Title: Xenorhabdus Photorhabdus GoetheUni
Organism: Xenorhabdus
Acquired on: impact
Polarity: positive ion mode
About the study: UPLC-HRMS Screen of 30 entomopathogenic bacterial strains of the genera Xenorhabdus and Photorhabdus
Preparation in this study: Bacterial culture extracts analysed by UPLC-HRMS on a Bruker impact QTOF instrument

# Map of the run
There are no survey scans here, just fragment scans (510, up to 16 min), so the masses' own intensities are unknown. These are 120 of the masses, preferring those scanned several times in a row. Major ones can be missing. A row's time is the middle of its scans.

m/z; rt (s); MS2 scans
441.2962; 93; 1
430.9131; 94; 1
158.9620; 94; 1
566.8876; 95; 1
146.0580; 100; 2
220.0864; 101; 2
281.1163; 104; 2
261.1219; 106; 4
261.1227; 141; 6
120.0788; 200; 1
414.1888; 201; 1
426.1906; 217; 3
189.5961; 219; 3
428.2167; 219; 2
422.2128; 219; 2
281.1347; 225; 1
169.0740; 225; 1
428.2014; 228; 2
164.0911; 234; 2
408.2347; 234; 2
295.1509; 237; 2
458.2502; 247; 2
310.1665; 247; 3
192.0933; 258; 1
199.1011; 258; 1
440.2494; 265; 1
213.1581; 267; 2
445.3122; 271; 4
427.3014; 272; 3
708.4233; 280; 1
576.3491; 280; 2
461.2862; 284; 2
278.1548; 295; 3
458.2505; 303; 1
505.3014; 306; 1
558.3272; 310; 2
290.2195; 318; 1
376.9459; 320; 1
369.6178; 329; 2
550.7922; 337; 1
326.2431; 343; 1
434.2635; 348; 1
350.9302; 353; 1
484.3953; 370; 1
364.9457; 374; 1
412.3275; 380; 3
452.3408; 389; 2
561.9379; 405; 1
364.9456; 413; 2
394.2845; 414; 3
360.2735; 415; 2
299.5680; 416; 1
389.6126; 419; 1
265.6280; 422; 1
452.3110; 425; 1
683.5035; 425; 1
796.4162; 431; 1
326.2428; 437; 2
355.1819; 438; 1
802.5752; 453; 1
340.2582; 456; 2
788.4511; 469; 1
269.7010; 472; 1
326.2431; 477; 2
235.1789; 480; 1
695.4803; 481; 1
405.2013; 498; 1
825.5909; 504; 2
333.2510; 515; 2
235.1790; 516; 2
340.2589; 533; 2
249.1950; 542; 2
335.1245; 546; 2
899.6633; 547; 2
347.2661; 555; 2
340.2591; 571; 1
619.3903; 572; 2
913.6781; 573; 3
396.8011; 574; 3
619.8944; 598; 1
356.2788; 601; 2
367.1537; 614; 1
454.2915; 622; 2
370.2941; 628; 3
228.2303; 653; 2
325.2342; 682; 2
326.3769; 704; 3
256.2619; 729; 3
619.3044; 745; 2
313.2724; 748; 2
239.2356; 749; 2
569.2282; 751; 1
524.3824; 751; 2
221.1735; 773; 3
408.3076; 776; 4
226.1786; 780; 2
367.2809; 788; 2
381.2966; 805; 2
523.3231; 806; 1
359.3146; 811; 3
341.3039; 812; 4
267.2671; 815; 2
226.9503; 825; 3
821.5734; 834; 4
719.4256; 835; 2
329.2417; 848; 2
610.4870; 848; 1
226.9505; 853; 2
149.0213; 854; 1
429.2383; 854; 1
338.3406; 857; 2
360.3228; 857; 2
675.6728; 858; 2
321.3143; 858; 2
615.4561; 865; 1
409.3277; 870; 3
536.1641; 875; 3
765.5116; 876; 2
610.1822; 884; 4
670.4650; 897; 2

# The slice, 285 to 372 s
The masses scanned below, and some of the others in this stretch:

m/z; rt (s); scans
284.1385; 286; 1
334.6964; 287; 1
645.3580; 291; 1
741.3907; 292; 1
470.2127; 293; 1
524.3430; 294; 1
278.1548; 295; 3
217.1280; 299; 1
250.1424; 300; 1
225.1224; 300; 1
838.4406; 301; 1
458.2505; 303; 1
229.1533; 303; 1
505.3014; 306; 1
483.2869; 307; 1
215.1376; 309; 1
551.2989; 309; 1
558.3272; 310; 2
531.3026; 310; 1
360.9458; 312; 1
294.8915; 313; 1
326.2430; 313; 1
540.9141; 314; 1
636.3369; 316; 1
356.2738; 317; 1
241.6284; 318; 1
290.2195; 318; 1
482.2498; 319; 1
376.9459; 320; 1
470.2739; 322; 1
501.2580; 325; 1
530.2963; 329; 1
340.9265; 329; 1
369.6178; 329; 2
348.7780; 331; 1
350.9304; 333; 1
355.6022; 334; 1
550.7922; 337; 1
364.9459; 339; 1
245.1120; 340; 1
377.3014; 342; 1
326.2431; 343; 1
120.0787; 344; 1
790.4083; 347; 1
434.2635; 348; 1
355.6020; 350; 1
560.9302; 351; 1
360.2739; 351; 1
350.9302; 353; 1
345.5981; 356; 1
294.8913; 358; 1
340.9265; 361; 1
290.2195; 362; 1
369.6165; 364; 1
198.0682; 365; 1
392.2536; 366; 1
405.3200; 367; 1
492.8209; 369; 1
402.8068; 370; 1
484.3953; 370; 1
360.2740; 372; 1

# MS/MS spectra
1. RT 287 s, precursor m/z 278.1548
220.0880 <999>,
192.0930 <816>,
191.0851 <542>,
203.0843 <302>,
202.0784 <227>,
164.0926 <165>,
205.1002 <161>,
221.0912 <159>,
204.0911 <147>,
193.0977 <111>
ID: Probably not a sample metabolite as such: calcium adduct ion, CaC15H26O2+.

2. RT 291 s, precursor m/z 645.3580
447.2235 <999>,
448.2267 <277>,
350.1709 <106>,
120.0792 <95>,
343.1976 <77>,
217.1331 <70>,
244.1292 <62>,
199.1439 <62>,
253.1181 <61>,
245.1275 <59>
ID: C32H49N6O8+; most likely C32H48N6O8 as [M+H]+. No structure assigned.
Chance of each structure for C32H48N6O8 [M+H]+:
- CC(C)C(N)C(=O)NC(C(=O)N1CCCC1C(=O)N1CCCC1C(=O)NC(Cc1ccccc1)C(=O)NC(CO)C(=O)O)C(C)C (in silico) 0.09
- CCC(N)C(=O)NC(C(=O)N1CCCC1C(=O)N1CCCC1C(=O)NC(Cc1ccccc1)C(=O)NC(CO)C(=O)O)C(C)CC (in silico) 0.05
- none of these 0.86
Annotated peaks:
- m/z 120.0792 C8H10N+
- m/z 199.1439 C10H19N2O2+
- m/z 217.1331 C13H17N2O+
- m/z 447.2235 C22H31N4O6+

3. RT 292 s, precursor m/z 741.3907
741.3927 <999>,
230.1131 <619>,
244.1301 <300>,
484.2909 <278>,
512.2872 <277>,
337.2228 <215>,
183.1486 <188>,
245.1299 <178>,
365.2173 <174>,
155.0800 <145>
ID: [M+H]+ of C36H52N8O9; a weak lead is CCC(C)C(NC(=O)C1CCCN1C(=O)CNC(=O)C1CCCN1C(=O)C(N)Cc1ccccc1)C(=O)N1CCCC1C(=O)NC(CC(N)=O)C(=O)O or something close to it.
Chance of each structure for C36H52N8O9 [M+H]+:
- CCC(C)C(NC(=O)C1CCCN1C(=O)CNC(=O)C1CCCN1C(=O)C(N)Cc1ccccc1)C(=O)N1CCCC1C(=O)NC(CC(N)=O)C(=O)O 0.15
- none of these 0.85
Annotated peaks:
- m/z 155.0800 C7H11N2O2+
- m/z 183.1486 C10H19N2O+
- m/z 741.3927 C36H53N8O9+ precursor

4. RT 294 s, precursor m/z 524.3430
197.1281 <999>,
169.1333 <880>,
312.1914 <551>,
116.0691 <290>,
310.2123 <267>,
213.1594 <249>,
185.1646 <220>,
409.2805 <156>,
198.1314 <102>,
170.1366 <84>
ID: C26H46N5O6+; most likely C26H45N5O6 as [M+H]+. No structure assigned. Likely class: Polypeptides.
Chance of each structure for C26H45N5O6 [M+H]+:
- CC(C)CC(NC(=O)C(N)C(C)C)C(=O)N1CCCC1C(=O)NC(C(=O)N1CCCC1C(=O)O)C(C)C 0.45
- CCC(C)C(NC(=O)C(N)C(C)C)C(=O)N1CCCC1C(=O)NC(C(=O)N1CCCC1C(=O)O)C(C)C (in silico) 0.05
- none of these 0.50
Annotated peaks:
- m/z 116.0691 C5H10NO2+
- m/z 169.1333 C9H17N2O+
- m/z 185.1646 C10H21N2O+
- m/z 197.1281 C10H17N2O2+
- m/z 310.2123 C16H28N3O3+
- m/z 312.1914 C15H26N3O4+

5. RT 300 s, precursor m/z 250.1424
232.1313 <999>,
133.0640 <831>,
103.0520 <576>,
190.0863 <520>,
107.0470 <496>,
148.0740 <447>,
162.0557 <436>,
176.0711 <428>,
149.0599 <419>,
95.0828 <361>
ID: Composition C14H20NO3+; not identified further.
Annotated peaks:
- m/z 95.0828 C7H11+
- m/z 103.0520 C8H7+
- m/z 107.0470 C7H7O+
- m/z 133.0640 C9H9O+
- m/z 148.0740 C9H10NO+
- m/z 149.0599 C9H9O2+
- m/z 190.0863 C11H12NO2+ (loss of C3H8O)
- m/z 232.1313 C14H18NO2+ (loss of H2O)

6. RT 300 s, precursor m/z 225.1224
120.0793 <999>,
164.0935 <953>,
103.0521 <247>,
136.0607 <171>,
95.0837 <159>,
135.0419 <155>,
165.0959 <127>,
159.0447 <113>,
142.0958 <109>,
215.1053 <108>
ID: Ion formula probably C11H17N2O3+.
Chance of each structure for C11H13NO3 [M+NH4]+:
- N-acetylphenylalanine, CC(=O)NC(Cc1ccccc1)C(=O)O 0.19
- none of these 0.81
Annotated peaks:
- m/z 95.0837 C7H11+
- m/z 103.0521 C8H7+
- m/z 120.0793 C8H10N+
- m/z 135.0419 C8H7O2+ (loss of C3H10N2O)

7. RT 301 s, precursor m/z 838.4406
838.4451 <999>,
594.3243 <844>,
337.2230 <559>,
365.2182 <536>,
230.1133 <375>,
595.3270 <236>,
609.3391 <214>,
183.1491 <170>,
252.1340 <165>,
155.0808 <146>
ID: [M+H]+ of C41H59N9O10; a weak lead is CCC(C)C(NC(=O)C1CCCN1C(=O)CNC(=O)C1CCCN1C(=O)C(Cc1ccccc1)NC(=O)C1CCCN1)C(=O)N1CCCC1C(=O)NC(CC(N)=O)C(=O)O or something close to it.
Annotated peaks:
- m/z 155.0808 C7H11N2O2+
- m/z 183.1491 C10H19N2O+
- m/z 838.4451 C41H60N9O10+ precursor

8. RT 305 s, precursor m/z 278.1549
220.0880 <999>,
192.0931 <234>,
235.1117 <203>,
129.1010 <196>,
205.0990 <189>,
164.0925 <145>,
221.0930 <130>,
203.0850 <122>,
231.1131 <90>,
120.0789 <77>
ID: Probably not a sample metabolite as such: calcium adduct ion, CaC15H26O2+.

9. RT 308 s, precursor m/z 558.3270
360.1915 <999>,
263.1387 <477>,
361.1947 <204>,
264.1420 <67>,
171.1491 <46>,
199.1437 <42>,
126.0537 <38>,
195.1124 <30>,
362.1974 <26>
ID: Likely CC(C)C(N)C(=O)NC(C(=O)N1CCCC1C(=O)N1CCCC1C(=O)NC(Cc1ccccc1)C(=O)O)C(C)C or a close isomer (C29H43N5O6, [M+H]+).
Annotated peaks:
- m/z 171.1491 C9H19N2O+
- m/z 199.1437 C10H19N2O2+
- m/z 360.1915 C19H26N3O4+

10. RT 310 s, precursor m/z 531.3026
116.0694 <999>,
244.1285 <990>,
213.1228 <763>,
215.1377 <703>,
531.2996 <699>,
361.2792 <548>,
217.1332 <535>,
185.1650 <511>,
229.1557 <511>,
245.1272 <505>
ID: Low-mass fragments fit 116.0694 C5H10NO2+.

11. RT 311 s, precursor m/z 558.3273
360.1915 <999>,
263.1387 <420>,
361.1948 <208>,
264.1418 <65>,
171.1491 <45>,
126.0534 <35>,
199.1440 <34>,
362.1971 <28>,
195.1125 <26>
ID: Likely CC(C)C(N)C(=O)NC(C(=O)N1CCCC1C(=O)N1CCCC1C(=O)NC(Cc1ccccc1)C(=O)O)C(C)C or a close isomer (C29H43N5O6, [M+H]+). Likely class: Polypeptides.
Annotated peaks:
- m/z 171.1491 C9H19N2O+
- m/z 360.1915 C19H26N3O4+

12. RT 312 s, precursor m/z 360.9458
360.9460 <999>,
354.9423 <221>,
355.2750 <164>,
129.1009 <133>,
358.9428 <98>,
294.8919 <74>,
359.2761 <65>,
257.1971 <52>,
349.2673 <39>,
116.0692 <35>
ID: Low-mass fragments fit 116.0692 C5H10NO2+.

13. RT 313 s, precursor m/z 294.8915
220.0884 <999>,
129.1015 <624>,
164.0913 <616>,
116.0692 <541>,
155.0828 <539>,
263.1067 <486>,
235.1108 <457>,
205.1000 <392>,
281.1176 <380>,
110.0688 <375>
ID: Unassigned.

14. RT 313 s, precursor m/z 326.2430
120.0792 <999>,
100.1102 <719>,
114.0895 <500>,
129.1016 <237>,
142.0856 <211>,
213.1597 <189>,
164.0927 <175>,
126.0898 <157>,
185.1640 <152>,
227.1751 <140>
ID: Low-mass fragments fit 100.1102 C6H14N+. Formula candidates: C17H32N3O3+ 0.28; C15H37NO4P+ 0.14.

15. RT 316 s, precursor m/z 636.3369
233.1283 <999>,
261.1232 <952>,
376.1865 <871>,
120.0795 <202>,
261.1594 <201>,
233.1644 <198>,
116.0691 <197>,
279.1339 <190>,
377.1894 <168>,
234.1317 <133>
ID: C34H46N5O7+; most likely C34H45N5O7 as [M+H]+. No structure assigned. This scan alone may not settle the call.
Chance of each structure for C34H45N5O7 [M+H]+:
- CC(C)CC(NC(=O)C(N)Cc1ccccc1)C(=O)N1CCCC1C(=O)NC(Cc1ccc(O)cc1)C(=O)N1CCCC1C(=O)O (in silico) 0.05
- CCC(C)C(NC(=O)C(N)Cc1ccccc1)C(=O)N1CCCC1C(=O)NC(Cc1ccc(O)cc1)C(=O)N1CCCC1C(=O)O (in silico) 0.05
- none of these 0.90
Annotated peaks:
- m/z 116.0691 C5H10NO2+
- m/z 120.0795 C8H10N+
- m/z 233.1644 C14H21N2O+

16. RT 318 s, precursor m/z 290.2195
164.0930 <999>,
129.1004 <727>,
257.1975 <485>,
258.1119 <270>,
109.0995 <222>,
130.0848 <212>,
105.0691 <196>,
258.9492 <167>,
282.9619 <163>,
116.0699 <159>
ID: Not annotated.

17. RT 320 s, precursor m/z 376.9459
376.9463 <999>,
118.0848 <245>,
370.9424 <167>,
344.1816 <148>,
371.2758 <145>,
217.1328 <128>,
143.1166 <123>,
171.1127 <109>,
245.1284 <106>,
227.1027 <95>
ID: Low-mass fragments fit 118.0848 C5H12NO2+.

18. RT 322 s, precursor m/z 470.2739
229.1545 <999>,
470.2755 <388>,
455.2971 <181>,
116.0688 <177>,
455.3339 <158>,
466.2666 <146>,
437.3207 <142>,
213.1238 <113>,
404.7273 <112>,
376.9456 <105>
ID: Low-mass fragments fit 116.0688 C5H10NO2+.

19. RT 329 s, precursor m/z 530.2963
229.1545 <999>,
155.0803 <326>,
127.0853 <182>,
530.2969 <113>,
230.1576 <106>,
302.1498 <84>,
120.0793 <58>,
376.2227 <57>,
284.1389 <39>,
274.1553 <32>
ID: C27H40N5O6+; most likely C27H39N5O6 as [M+H]+. No structure assigned.
Chance of each structure for C27H39N5O6 [M+H]+:
- CCC(C)C(NC(=O)C1CCCN1C(=O)C(Cc1ccccc1)NC(=O)C1CCCN1C(=O)CN)C(=O)O 0.49
- CC(C)CC(NC(=O)C1CCCN1C(=O)C(Cc1ccccc1)NC(=O)C1CCCN1C(=O)CN)C(=O)O 0.21
- none of these 0.30
Annotated peaks:
- m/z 120.0793 C8H10N+
- m/z 127.0853 C6H11N2O+
- m/z 155.0803 C7H11N2O2+
- m/z 302.1498 C16H20N3O3+
- m/z 530.2969 C27H40N5O6+ precursor

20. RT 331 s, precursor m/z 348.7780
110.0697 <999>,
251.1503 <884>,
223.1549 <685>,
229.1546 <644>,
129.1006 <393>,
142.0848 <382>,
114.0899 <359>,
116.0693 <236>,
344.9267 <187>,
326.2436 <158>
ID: Low-mass fragments fit 116.0693 C5H10NO2+.

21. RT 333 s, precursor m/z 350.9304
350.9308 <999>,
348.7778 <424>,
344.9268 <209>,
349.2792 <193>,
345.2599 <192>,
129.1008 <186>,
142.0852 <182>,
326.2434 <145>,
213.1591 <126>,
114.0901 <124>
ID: Unknown.

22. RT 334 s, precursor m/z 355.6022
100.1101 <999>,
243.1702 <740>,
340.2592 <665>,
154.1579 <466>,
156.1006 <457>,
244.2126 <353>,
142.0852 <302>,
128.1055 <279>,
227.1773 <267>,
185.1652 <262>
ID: Low-mass fragments fit 154.1579 C10H20N+, 100.1101 C6H14N+.

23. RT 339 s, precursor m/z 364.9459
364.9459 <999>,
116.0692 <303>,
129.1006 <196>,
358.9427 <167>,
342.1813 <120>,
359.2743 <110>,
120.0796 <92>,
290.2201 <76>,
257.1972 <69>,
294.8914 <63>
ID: Low-mass fragments fit 116.0692 C5H10NO2+.

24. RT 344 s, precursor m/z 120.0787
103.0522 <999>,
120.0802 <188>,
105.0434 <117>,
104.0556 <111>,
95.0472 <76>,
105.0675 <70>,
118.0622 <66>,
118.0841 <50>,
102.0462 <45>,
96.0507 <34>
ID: Ion formula probably C8H10N+. May be an in-source fragment.
Annotated peaks:
- m/z 103.0522 C8H7+ (loss of NH3)
- m/z 120.0802 C8H10N+ precursor

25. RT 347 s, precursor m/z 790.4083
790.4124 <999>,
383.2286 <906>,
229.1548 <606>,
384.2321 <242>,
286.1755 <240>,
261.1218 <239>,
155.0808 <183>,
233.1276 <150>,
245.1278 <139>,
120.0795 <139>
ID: Likely CCC(C)C(NC(=O)C1CCCN1C(=O)CNC(=O)C1CCCN1C(=O)C(Cc1ccccc1)NC(=O)C1CCCN1C(=O)C(N)Cc1ccc(O)cc1)C(=O)O or a close isomer (C41H55N7O9, [M+H]+).
Annotated peaks:
- m/z 120.0795 C8H10N+
- m/z 155.0808 C7H11N2O2+
- m/z 261.1218 C14H17N2O3+
- m/z 790.4124 C41H56N7O9+ precursor

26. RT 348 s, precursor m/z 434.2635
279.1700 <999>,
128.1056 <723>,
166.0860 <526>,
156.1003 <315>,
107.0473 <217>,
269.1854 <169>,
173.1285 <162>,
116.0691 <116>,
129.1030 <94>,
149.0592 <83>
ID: C23H36N3O5+; most likely C23H35N3O5 as [M+H]+. No structure assigned.
Chance of each structure for C23H35N3O5 [M+H]+:
- CC(=O)NC(CC(C)C)C(=O)NC(CC(C)C)C(=O)NC(C=O)Cc1ccc(O)cc1 (in silico) 0.13
- none of these 0.87
Annotated peaks:
- m/z 107.0473 C7H7O+
- m/z 116.0691 C5H10NO2+
- m/z 128.1056 C7H14NO+
- m/z 149.0592 C9H9O2+
- m/z 156.1003 C8H14NO2+
- m/z 166.0860 C9H12NO2+
- m/z 173.1285 C8H17N2O2+

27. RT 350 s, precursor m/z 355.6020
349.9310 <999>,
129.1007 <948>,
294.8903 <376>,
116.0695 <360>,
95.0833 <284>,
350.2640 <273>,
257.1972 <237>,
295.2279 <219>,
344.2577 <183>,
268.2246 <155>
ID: Low-mass fragments fit 116.0695 C5H10NO2+.

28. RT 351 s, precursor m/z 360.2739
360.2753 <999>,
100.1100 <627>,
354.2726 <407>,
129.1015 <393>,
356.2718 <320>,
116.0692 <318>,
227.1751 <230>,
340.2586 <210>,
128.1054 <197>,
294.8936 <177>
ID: Low-mass fragments fit 116.0692 C5H10NO2+, 100.1100 C6H14N+.

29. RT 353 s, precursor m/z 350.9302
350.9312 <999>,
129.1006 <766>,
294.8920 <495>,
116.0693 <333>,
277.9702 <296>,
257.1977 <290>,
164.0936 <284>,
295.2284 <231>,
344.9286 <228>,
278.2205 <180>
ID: Low-mass fragments fit 116.0693 C5H10NO2+.

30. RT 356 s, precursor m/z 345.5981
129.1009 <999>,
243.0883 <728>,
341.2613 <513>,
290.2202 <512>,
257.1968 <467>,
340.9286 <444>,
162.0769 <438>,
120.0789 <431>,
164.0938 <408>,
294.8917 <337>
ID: Unknown.

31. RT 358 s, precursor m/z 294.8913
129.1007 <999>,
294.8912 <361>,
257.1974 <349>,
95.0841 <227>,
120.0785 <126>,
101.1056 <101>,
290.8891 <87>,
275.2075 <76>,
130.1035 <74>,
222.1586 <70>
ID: No confident match or formula.

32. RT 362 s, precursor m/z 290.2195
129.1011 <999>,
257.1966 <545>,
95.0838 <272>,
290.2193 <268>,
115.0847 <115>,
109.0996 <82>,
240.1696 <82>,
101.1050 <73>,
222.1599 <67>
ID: Low-mass fragments fit 115.0847 C5H11N2O+, 101.1050 C5H13N2+. Formula candidates: C17H28N3O+ 0.32.

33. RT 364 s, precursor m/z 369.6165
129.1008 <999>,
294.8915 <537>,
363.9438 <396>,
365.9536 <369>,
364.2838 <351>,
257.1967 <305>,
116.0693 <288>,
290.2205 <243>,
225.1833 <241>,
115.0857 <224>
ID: Low-mass fragments fit 116.0693 C5H10NO2+, 115.0857 C5H11N2O+.

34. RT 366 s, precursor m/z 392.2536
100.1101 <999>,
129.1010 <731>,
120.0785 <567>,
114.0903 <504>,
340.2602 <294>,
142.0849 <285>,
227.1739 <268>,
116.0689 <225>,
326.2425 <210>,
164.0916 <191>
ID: Ion formula probably C21H34N3O4+.
Annotated peaks:
- m/z 100.1101 C6H14N+
- m/z 114.0903 C6H12NO+
- m/z 116.0689 C5H10NO2+
- m/z 120.0785 C8H10N+
- m/z 142.0849 C7H12NO2+
- m/z 164.0916 C6H14NO4+
- m/z 227.1739 C12H23N2O2+
- m/z 326.2425 C17H32N3O3+ (loss of C4H2O)

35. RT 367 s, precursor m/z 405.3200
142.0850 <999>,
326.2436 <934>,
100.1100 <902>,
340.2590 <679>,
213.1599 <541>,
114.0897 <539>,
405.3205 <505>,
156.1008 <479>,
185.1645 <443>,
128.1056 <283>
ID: Low-mass fragments fit 100.1100 C6H14N+. Formula candidates: C23H41N4O2+ 0.12.

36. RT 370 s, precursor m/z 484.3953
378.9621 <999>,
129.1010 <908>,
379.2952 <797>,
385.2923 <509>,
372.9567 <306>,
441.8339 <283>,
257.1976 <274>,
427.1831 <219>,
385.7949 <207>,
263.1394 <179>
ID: No annotation.

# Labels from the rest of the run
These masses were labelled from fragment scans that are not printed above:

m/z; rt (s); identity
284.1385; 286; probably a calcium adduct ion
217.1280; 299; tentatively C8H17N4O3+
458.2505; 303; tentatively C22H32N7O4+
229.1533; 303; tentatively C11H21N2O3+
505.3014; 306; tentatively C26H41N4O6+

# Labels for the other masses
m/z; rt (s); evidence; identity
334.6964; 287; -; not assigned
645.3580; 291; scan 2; probably C32H48N6O8 [M+H]+
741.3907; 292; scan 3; tentatively CCC(C)C(NC(=O)C1CCCN1C(=O)CNC(=O)C1CCCN1C(=O)C(N)Cc1ccccc1)C(=O)N1CCCC1C(=O)NC(CC(N)=O)C(=O)O or an isomer, C36H52N8O9 [M+H]+
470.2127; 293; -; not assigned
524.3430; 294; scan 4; probably C26H45N5O6 [M+H]+
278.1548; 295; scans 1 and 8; probably a calcium adduct ion
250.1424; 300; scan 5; C14H20NO3+
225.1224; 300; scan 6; tentatively C11H17N2O3+
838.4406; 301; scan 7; tentatively CCC(C)C(NC(=O)C1CCCN1C(=O)CNC(=O)C1CCCN1C(=O)C(Cc1ccccc1)NC(=O)C1CCCN1)C(=O)N1CCCC1C(=O)NC(CC(N)=O)C(=O)O or an isomer, C41H59N9O10 [M+H]+
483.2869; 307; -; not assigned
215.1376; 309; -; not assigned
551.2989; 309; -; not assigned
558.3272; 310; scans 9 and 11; likely CC(C)C(N)C(=O)NC(C(=O)N1CCCC1C(=O)N1CCCC1C(=O)NC(Cc1ccccc1)C(=O)O)C(C)C or an isomer, C29H43N5O6 [M+H]+
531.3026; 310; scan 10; not assigned
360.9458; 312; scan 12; not assigned
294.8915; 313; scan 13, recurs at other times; not assigned (perhaps background, or a peak's tail)
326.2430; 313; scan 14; not assigned
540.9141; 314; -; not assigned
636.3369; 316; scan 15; probably C34H45N5O7 [M+H]+
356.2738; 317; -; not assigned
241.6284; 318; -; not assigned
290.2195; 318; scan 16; not assigned
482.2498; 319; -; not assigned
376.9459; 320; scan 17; not assigned
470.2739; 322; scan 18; not assigned
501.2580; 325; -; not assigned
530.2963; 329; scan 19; probably C27H39N5O6 [M+H]+
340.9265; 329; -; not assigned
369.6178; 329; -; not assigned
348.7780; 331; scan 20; not assigned
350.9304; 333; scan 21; not assigned
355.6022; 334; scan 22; not assigned
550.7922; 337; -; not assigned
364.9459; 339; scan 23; not assigned
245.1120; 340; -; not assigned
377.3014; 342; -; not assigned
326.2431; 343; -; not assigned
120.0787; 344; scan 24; tentatively C8H10N+
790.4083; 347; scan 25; likely CCC(C)C(NC(=O)C1CCCN1C(=O)CNC(=O)C1CCCN1C(=O)C(Cc1ccccc1)NC(=O)C1CCCN1C(=O)C(N)Cc1ccc(O)cc1)C(=O)O or an isomer, C41H55N7O9 [M+H]+
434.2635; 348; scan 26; probably C23H35N3O5 [M+H]+
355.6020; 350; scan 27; not assigned
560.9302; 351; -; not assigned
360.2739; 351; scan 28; not assigned
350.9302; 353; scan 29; not assigned
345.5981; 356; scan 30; not assigned
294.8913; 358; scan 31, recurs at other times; not assigned (perhaps background, or a peak's tail)
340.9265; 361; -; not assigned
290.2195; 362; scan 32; not assigned
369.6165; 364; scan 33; not assigned
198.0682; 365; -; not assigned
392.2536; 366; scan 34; tentatively C21H34N3O4+
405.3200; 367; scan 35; not assigned
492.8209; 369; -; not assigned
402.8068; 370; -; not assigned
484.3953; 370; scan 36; not assigned
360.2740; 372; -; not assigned